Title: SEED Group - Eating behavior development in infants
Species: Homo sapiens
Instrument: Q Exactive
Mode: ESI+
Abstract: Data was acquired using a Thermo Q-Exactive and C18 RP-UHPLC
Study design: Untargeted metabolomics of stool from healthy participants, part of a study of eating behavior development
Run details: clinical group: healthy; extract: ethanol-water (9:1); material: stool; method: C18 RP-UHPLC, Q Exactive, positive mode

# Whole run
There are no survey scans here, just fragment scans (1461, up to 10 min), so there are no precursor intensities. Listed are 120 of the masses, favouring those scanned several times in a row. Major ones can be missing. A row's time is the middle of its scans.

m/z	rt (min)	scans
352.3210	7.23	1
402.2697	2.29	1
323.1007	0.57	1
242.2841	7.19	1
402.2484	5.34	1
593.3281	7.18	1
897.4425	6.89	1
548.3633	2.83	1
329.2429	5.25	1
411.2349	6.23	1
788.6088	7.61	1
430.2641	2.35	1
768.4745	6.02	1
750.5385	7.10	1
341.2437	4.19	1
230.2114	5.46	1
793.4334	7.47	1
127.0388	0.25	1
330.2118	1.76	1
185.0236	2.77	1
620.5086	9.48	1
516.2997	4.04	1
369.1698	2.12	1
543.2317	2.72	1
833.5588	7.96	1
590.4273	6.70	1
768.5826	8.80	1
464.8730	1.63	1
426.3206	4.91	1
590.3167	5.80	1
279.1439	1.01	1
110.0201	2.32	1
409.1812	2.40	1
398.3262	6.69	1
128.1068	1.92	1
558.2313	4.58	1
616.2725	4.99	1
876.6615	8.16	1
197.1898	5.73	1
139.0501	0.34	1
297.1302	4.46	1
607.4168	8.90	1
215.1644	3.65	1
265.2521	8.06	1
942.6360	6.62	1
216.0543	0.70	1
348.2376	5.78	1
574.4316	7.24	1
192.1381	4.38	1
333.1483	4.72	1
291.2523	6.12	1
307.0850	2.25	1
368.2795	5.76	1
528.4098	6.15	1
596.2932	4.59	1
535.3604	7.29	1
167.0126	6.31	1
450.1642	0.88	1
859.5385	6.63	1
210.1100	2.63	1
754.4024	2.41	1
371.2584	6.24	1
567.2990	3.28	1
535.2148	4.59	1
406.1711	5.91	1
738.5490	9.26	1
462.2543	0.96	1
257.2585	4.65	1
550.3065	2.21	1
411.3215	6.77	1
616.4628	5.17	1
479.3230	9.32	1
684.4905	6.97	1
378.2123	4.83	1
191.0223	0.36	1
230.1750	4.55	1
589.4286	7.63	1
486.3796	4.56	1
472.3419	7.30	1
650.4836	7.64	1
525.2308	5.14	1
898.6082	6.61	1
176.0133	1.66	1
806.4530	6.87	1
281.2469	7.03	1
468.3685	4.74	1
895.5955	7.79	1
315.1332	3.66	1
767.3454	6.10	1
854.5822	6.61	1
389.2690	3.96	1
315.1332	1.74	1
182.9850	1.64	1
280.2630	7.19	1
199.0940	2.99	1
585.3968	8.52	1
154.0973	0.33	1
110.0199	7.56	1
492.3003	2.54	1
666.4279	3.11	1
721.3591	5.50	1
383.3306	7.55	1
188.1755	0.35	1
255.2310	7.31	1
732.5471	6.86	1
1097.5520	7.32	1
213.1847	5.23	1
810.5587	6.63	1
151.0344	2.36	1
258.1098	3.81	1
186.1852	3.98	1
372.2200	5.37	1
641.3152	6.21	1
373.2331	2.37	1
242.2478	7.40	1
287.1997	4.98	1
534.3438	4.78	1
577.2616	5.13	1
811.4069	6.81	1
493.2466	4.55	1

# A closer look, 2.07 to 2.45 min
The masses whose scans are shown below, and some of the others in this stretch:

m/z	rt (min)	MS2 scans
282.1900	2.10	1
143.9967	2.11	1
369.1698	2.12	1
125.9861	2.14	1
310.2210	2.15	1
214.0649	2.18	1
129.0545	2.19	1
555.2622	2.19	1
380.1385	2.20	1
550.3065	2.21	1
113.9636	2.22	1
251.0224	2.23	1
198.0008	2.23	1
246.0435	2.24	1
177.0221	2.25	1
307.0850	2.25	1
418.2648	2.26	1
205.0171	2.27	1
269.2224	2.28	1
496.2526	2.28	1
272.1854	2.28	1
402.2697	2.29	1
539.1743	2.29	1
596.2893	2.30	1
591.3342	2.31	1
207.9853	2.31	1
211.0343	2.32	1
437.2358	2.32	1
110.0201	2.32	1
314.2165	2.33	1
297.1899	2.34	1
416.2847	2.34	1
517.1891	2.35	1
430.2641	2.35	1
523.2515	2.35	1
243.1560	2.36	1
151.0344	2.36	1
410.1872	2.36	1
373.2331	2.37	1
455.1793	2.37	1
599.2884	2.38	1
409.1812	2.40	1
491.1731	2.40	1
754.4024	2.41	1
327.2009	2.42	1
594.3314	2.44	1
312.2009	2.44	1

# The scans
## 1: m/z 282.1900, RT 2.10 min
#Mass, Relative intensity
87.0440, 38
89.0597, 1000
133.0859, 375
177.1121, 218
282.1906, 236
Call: [M+NH4]+ of C12H24O6, probably 18-Crown-6, C1COCCOCCOCCOCCOCCO1. Confidence 0.79. Class: Organooxygen compounds.
Peak formulas, by exact mass:
m/z 89.0597 C4H9O2+
m/z 177.1121 C8H17O4+
m/z 282.1906 precursor
Possible structures for C12H24O6 [M+NH4]+ (probability):
0.79 18-Crown-6, C1COCCOCCOCCOCCOCCO1
0.21 not listed

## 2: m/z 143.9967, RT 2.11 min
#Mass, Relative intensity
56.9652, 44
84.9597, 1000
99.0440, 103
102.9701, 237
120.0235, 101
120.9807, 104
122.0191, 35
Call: Likely inorganic or metal-containing ion. This scan alone may not settle the call. Confidence 0.78.

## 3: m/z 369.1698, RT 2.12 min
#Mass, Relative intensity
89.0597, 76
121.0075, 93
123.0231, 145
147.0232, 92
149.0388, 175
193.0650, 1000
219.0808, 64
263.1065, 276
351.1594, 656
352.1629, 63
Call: Level 4: C22H25O5+.
Peak formulas, by exact mass:
m/z 193.0650 C14H9O+
m/z 219.0808 C16H11O+
m/z 263.1065 C18H15O2+
m/z 351.1594 C22H23O4+

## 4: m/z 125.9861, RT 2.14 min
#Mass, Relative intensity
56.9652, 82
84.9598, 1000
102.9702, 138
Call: Reads as calcium adduct ion (CaC3H4NO2+). Confidence 0.65.

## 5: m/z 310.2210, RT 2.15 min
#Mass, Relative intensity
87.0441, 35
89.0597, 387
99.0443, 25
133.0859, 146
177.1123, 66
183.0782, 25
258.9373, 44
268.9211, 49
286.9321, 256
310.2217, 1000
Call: Best ion formula, uncertain: C14H32NO6+. This scan alone may not settle the call. Confidence 0.66.
Peak formulas, by exact mass:
m/z 87.0441 C4H7O2+
m/z 89.0597 C4H9O2+
m/z 99.0443 C5H7O2+
m/z 177.1123 C8H17O4+
m/z 310.2217 precursor

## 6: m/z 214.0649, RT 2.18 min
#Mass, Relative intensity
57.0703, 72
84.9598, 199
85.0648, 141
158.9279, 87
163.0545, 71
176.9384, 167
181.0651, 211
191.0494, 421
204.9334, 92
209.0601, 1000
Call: Reads as calcium adduct ion (CaC10H12N3+). Confidence 0.71.

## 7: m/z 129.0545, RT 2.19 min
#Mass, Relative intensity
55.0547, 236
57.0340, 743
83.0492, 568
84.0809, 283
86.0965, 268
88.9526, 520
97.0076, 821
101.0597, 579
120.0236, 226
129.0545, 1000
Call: Neutral losses: CO to 101.0597, CH2O2 to 83.0492, C2H2O3 to 55.0547. Fragments with one fitting formula: 101.0597 C5H9O2+, 83.0492 C5H7O+, 57.0340 C3H5O+, 55.0547 C4H7+.

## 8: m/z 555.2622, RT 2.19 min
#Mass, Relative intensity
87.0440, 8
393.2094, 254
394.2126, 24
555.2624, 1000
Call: C22H44NaO14+; most likely C22H44O14 as [M+Na]+. No structure assigned. Confidence 0.78.
Peak formulas, by exact mass:
m/z 393.2094 C16H34NaO9+
m/z 555.2624 precursor
Possible structures for C22H44O14 [M+Na]+ (probability):
0.18 OCCOCCOCCOCCOCCOCCOCCOCCOC1OC(CO)C(O)C(O)C1O (in silico)
0.82 not listed

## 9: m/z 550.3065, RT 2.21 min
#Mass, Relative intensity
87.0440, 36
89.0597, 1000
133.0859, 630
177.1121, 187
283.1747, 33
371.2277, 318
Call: Comes out with scan 8, and the two masses fit one molecule, C22H44O14, as [M+Na]+ there and [M+NH4]+ here. The ion is then C22H48NO14+.
Peak formulas, by exact mass:
m/z 89.0597 C4H9O2+
m/z 177.1121 C8H17O4+
m/z 371.2277 C16H35O9+
Possible structures for C22H44O14 [M+NH4]+ (probability):
0.20 OCCOCCOCCOCCOCCOCCOCCOCCOC1OC(CO)C(O)C(O)C1O (in silico)
0.80 not listed

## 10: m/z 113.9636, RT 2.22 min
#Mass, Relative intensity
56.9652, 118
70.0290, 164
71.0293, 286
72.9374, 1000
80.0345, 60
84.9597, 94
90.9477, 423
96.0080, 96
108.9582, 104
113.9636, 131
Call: Reads as iron adduct ion (FeC2H4NO+). Confidence 0.97.

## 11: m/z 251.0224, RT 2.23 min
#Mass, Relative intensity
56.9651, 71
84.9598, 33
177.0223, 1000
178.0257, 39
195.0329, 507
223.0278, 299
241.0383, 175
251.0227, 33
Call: Reads as calcium adduct ion (CaC10H11O5+). Confidence 0.95.

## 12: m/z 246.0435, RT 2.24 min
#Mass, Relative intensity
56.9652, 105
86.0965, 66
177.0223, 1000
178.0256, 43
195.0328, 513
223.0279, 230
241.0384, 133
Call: Reads as calcium adduct ion (CaC11H12NO3+). Confidence 0.63.

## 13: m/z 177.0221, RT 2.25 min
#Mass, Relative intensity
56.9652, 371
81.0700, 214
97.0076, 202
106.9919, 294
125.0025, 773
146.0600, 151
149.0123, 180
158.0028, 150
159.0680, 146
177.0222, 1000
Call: Reads as calcium adduct ion (CaC8H9O2+). Confidence 0.59.

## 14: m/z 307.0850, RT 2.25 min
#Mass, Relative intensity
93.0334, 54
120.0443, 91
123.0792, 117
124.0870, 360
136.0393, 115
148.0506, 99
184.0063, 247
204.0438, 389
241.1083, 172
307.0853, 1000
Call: [M+H]+ of C13H14N4O3S, probably Cc1cc(C)nc(NS(=O)(=O)c2ccc(NC=O)cc2)n1. Confidence 0.73. Class: Benzene and substituted derivatives.
Peak formulas, by exact mass:
m/z 93.0334 C6H5O+
m/z 120.0443 C7H6NO+ from *c1ccc(NC=O)cc1
m/z 123.0792 C6H9N3+•
m/z 124.0870 C6H10N3+ from *Nc1nc(C)cc(C)n1
m/z 136.0393 C7H6NO2+
m/z 148.0506 C7H6N3O+
m/z 184.0063 C7H6NO3S+ from *S(=O)(=O)c1ccc(NC=O)cc1
m/z 204.0438 C6H10N3O3S+
m/z 241.1083 C13H13N4O+
m/z 307.0853 precursor
Possible structures for C13H14N4O3S [M+H]+ (probability):
0.73 Cc1cc(C)nc(NS(=O)(=O)c2ccc(NC=O)cc2)n1
0.27 not listed

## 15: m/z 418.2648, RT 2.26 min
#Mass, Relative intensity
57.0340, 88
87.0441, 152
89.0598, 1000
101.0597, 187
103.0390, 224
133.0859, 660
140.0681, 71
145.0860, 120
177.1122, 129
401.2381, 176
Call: C17H40NO10+; most likely C17H36O10 as [M+NH4]+. No structure assigned. Confidence 0.99.
Peak formulas, by exact mass:
m/z 57.0340 C3H5O+
m/z 87.0441 C4H7O2+
m/z 89.0598 C4H9O2+
m/z 101.0597 C5H9O2+
m/z 103.0390 C4H7O3+
m/z 145.0860 C7H13O3+
m/z 177.1122 C8H17O4+
m/z 401.2381 C17H37O10+

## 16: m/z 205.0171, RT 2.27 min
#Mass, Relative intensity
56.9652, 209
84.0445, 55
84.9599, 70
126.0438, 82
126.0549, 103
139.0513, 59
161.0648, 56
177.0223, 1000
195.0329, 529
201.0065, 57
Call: Reads as calcium adduct ion (CaC9H9O3+). Confidence 0.56.

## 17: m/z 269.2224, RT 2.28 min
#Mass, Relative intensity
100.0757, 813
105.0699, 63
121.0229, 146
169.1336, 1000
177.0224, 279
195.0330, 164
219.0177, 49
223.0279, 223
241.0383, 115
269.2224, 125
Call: Best ion formula, uncertain: C15H29N2O2+. Confidence 0.53.
Peak formulas, by exact mass:
m/z 100.0757 C5H10NO+
m/z 105.0699 C8H9+
m/z 169.1336 C9H17N2O+
m/z 269.2224 precursor

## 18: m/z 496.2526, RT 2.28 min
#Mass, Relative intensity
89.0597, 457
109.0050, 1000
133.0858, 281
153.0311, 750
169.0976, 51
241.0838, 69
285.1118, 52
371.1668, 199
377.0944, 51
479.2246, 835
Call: C18H43NO12P+; most likely C18H39O12P as [M+NH4]+. No structure assigned. Confidence 0.82.
Peak formulas, by exact mass:
m/z 89.0597 C4H9O2+
m/z 109.0050 C2H6O3P+
m/z 153.0311 C4H10O4P+
m/z 241.0838 C8H18O6P+
m/z 479.2246 C18H40O12P+
Possible structures for C18H39O12P [M+NH4]+ (probability):
0.18 O=P(O)(O)CCOCCOCCOCCOCCOCCOCCOCCOCCO (in silico)
0.82 not listed

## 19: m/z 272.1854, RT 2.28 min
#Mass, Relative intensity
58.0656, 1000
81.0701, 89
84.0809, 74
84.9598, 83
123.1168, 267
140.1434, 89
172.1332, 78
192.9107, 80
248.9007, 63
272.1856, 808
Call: Level 3: related to the [M+H]+ ion of 2,2,6,6-Tetramethyl-4-piperidinyl methacrylate, C=C(C)C(=O)OC1CC(C)(C)NC(C)(C)C1, with +CH2O2 (+46.0055 Da). Likely C14H25NO4, observed as [M+H]+. The link is tentative.
Peak formulas, by exact mass:
m/z 58.0656 C3H8N+
m/z 81.0701 C6H9+
m/z 84.0809 C5H10N+
m/z 123.1168 C9H15+
m/z 140.1434 C9H18N+
m/z 272.1856 precursor

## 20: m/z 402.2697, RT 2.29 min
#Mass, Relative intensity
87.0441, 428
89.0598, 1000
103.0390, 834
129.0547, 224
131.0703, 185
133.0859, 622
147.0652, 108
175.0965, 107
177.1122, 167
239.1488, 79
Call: [M+NH4]+ of C17H36O9; best candidate, uncertain: COCCOCCOCCOCCOCCOCCOCCOCCO. Confidence 0.56.
Peak formulas, by exact mass:
m/z 87.0441 C4H7O2+
m/z 89.0598 C4H9O2+
m/z 103.0390 C4H7O3+
m/z 129.0547 C6H9O3+
m/z 131.0703 C6H11O3+
m/z 147.0652 C6H11O4+
m/z 175.0965 C8H15O4+
m/z 177.1122 C8H17O4+
m/z 239.1488 C10H23O6+
Possible structures for C17H36O9 [M+NH4]+ (probability):
0.56 COCCOCCOCCOCCOCCOCCOCCOCCO
0.44 not listed

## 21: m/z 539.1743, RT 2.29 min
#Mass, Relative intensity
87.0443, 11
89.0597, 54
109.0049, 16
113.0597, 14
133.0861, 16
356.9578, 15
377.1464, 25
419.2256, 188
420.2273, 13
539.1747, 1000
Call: Fragments with one fitting formula: 113.0597 C6H9O2+, 89.0597 C4H9O2+, 87.0443 C4H7O2+. Often a marker: 89.0597 (polyethylene glycol unit); isomers are possible.

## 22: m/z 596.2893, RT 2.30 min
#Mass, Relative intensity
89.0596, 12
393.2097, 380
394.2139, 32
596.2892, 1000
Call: Best ion formula, uncertain: C27H42N5O10+. This scan alone may not settle the call. Confidence 0.62.

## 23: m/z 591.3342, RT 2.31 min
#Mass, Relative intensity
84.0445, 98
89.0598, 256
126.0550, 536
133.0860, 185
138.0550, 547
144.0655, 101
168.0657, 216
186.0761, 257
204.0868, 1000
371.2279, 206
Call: C24H51N2O14+; most likely C24H47NO14 as [M+NH4]+. No structure assigned. Confidence 0.91. Class: Organooxygen compounds.
Peak formulas, by exact mass:
m/z 84.0445 C4H6NO+
m/z 89.0598 C4H9O2+
m/z 126.0550 C6H8NO2+
m/z 138.0550 C7H8NO2+
m/z 144.0655 C6H10NO3+
m/z 168.0657 C8H10NO3+
m/z 186.0761 C8H12NO4+
m/z 204.0868 C8H14NO5+
m/z 371.2279 C16H35O9+
Possible structures for C24H47NO14 [M+NH4]+ (probability):
0.16 CC(=O)NC1C(OCCOCCOCCOCCOCCOCCOCCOCCO)OC(CO)C(O)C1O (in silico)
0.84 not listed

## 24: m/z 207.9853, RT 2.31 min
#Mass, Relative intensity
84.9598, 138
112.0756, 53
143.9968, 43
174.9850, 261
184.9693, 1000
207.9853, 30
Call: Likely inorganic or metal-containing ion. Confidence 0.80.

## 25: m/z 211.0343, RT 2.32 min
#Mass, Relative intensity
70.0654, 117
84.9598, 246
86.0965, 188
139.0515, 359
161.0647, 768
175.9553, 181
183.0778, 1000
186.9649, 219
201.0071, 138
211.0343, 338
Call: Unassigned.

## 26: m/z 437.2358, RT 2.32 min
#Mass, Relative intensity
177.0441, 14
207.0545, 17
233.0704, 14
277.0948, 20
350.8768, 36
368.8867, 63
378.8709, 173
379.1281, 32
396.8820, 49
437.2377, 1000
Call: The ion is C18H38NaO10+. This ion alone may not settle the call.

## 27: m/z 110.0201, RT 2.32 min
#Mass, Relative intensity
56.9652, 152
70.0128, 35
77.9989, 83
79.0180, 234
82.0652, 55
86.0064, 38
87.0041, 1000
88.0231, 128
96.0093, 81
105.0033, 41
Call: Likely inorganic or metal-containing ion. This scan alone may not settle the call. Confidence 0.89.

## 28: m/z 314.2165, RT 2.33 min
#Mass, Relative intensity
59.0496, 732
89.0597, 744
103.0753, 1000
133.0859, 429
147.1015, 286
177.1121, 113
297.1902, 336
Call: [M+NH4]+ of C13H28O7, probably hexaethylene glycol monomethyl ether, COCCOCCOCCOCCOCCOCCO. Confidence 0.78. Class: Organooxygen compounds.
Peak formulas, by exact mass:
m/z 59.0496 C3H7O+
m/z 89.0597 C4H9O2+
m/z 103.0753 C5H11O2+ from *CCOCCOC
m/z 147.1015 C7H15O3+ from *CCOCCOCCOC
m/z 297.1902 C13H29O7+
Possible structures for C13H28O7 [M+NH4]+ (probability):
0.78 hexaethylene glycol monomethyl ether, COCCOCCOCCOCCOCCOCCO
0.22 not listed

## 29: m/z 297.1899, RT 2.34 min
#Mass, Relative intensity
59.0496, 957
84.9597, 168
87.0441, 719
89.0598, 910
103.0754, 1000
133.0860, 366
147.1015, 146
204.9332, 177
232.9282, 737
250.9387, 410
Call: Elutes with scan 28, and together they fit one molecule, C13H28O7, as [M+NH4]+ there and [M+H]+ here. [M+H]+ of C13H28O7, probably hexaethylene glycol monomethyl ether, COCCOCCOCCOCCOCCOCCO. Confidence 0.72.
Peak formulas, by exact mass:
m/z 59.0496 C3H7O+
m/z 87.0441 C4H7O2+
m/z 89.0598 C4H9O2+
m/z 103.0754 C5H11O2+ from *CCOCCOC
m/z 147.1015 C7H15O3+ from *CCOCCOCCOC
Possible structures for C13H28O7 [M+H]+ (probability):
0.72 hexaethylene glycol monomethyl ether, COCCOCCOCCOCCOCCOCCO
0.28 not listed

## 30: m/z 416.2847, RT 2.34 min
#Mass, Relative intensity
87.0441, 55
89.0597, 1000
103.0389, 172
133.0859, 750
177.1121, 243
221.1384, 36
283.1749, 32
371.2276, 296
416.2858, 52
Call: C18H42NO9+; most likely C18H38O9 as [M+NH4]+. No structure assigned. Confidence 0.84. Class: Organooxygen compounds.
Peak formulas, by exact mass:
m/z 87.0441 C4H7O2+
m/z 89.0597 C4H9O2+
m/z 103.0389 C4H7O3+
m/z 177.1121 C8H17O4+
m/z 371.2276 C16H35O9+
m/z 416.2858 precursor
Possible structures for C18H38O9 [M+NH4]+ (probability):
0.41 3,6,9,12,15,18,21,24-octaoxahexacosan-1-ol, CCOCCOCCOCCOCCOCCOCCOCCOCCO
0.59 not listed

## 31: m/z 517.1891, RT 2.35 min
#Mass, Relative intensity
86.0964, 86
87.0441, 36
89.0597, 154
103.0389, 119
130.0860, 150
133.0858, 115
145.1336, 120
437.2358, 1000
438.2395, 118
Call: Fragments with one fitting formula: 145.1336 C7H17N2O+, 103.0389 C4H7O3+, 89.0597 C4H9O2+, 86.0964 C5H12N+. Often a marker: 89.0597 (polyethylene glycol unit); isomers are possible.

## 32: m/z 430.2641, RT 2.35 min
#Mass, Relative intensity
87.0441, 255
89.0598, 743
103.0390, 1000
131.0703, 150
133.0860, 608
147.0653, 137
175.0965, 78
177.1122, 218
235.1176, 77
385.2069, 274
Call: [M+NH4]+ of C18H36O10; best candidate, uncertain: CCOC(=O)COCCOCCOCCOCCOCCOCCOCCO. Confidence 0.68. Class: Carboxylic acids and derivatives.
Peak formulas, by exact mass:
m/z 87.0441 C4H7O2+
m/z 89.0598 C4H9O2+
m/z 103.0390 C4H7O3+
m/z 131.0703 C6H11O3+
m/z 147.0653 C6H11O4+
m/z 175.0965 C8H15O4+
m/z 177.1122 C8H17O4+
m/z 235.1176 C10H19O6+
m/z 385.2069 C16H33O10+
Possible structures for C18H36O10 [M+NH4]+ (probability):
0.68 CCOC(=O)COCCOCCOCCOCCOCCOCCOCCO
0.05 COC(=O)CCOCCOCCOCCOCCOCCOCCOCCO
0.27 not listed

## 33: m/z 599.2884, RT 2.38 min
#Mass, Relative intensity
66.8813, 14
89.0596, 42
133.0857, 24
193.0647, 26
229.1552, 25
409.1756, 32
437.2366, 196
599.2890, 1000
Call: C24H48NaO15+; most likely C24H48O15 as [M+Na]+. No structure assigned. Confidence 0.91. Class: Organooxygen compounds. This ion alone may not settle the call.
Peak formulas, by exact mass:
m/z 89.0596 C4H9O2+
m/z 193.0647 C14H9O+
m/z 437.2366 C18H38NaO10+
m/z 599.2890 precursor

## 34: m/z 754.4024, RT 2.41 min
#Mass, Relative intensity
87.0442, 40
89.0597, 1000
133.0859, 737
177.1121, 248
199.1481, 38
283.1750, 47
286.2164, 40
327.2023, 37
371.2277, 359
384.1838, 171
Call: Fragments with one fitting formula: 89.0597 C4H9O2+. Often a marker: 89.0597 (polyethylene glycol unit); isomers are possible.

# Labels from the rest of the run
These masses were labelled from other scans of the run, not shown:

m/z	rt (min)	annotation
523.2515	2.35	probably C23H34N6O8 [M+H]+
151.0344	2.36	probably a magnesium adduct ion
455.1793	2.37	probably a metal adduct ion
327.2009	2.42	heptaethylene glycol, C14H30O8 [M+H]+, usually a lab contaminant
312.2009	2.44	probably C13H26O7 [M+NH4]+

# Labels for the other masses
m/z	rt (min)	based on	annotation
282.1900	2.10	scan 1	likely 18-Crown-6, C12H24O6 [M+NH4]+, usually a lab contaminant
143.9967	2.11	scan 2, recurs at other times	probably an inorganic or metal-containing ion (perhaps background, or a peak's tail)
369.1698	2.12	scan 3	C22H25O5+
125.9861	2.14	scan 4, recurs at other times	probably a calcium adduct ion (perhaps background, or a peak's tail)
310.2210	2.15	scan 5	tentatively C14H32NO6+
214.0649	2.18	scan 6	probably a calcium adduct ion
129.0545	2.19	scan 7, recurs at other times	unlabelled (perhaps background, or a peak's tail)
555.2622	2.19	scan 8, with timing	probably [M+Na]+ of the molecule that gives 550.3065 (C22H44O14), in a PEG-type series, so probably a contaminant
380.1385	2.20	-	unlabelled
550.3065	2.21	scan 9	probably C22H44O14 [M+NH4]+, in a PEG-type series, so probably a contaminant
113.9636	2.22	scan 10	probably an iron adduct ion
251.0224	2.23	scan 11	probably a calcium adduct ion
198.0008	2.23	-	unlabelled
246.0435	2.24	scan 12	probably a calcium adduct ion
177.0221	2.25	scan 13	probably a calcium adduct ion
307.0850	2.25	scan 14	likely Cc1cc(C)nc(NS(=O)(=O)c2ccc(NC=O)cc2)n1, C13H14N4O3S [M+H]+
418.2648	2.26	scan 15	probably C17H36O10 [M+NH4]+
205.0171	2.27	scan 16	probably a calcium adduct ion
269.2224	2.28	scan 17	tentatively C15H29N2O2+
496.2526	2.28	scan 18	probably C18H39O12P [M+NH4]+
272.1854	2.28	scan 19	probably C14H25NO4 [M+H]+
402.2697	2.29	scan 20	tentatively COCCOCCOCCOCCOCCOCCOCCOCCO, C17H36O9 [M+NH4]+, usually a lab contaminant
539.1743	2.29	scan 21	unlabelled
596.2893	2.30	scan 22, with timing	tentatively C27H42N5O10+, though it may just be [M+Na]+ of the molecule that gives 591.3342 (C24H47NO14)
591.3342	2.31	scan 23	probably C24H47NO14 [M+NH4]+
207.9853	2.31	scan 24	probably an inorganic or metal-containing ion
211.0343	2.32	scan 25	unlabelled
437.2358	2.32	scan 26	probably C18H38NaO10+
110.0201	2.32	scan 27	probably an inorganic or metal-containing ion
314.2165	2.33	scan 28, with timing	probably [M+NH4]+ of the molecule that gives 297.1899 (likely hexaethylene glycol monomethyl ether), usually a lab contaminant
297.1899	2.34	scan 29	likely hexaethylene glycol monomethyl ether, C13H28O7 [M+H]+, usually a lab contaminant
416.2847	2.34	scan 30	probably C18H38O9 [M+NH4]+
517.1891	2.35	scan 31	unlabelled
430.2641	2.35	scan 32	tentatively CCOC(=O)COCCOCCOCCOCCOCCOCCOCCO, C18H36O10 [M+NH4]+, usually a lab contaminant
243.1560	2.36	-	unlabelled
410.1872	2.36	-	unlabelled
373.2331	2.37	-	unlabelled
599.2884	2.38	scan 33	probably C24H48O15 [M+Na]+, in a PEG-type series, so probably a contaminant
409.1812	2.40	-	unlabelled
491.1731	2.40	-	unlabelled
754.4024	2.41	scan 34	unlabelled
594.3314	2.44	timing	probably [M+NH4]+ of the molecule that gives 599.2884 (C24H48O15), in a PEG-type series, so probably a contaminant

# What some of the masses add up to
- At 2.21 min, 2 masses probably come from one molecule, C22H44O14, in a PEG-type series, so probably a contaminant: 550.3065 [M+NH4]+ and 555.2622 [M+Na]+.
- At 2.34 min, 2 masses probably come from one molecule, likely hexaethylene glycol monomethyl ether (C13H28O7), usually a lab contaminant: 297.1899 [M+H]+ and 314.2165 [M+NH4]+.
- At 2.38 min, 2 masses probably come from one molecule, C24H48O15, in a PEG-type series, so probably a contaminant: 599.2884 [M+Na]+ and 594.3314 [M+NH4]+.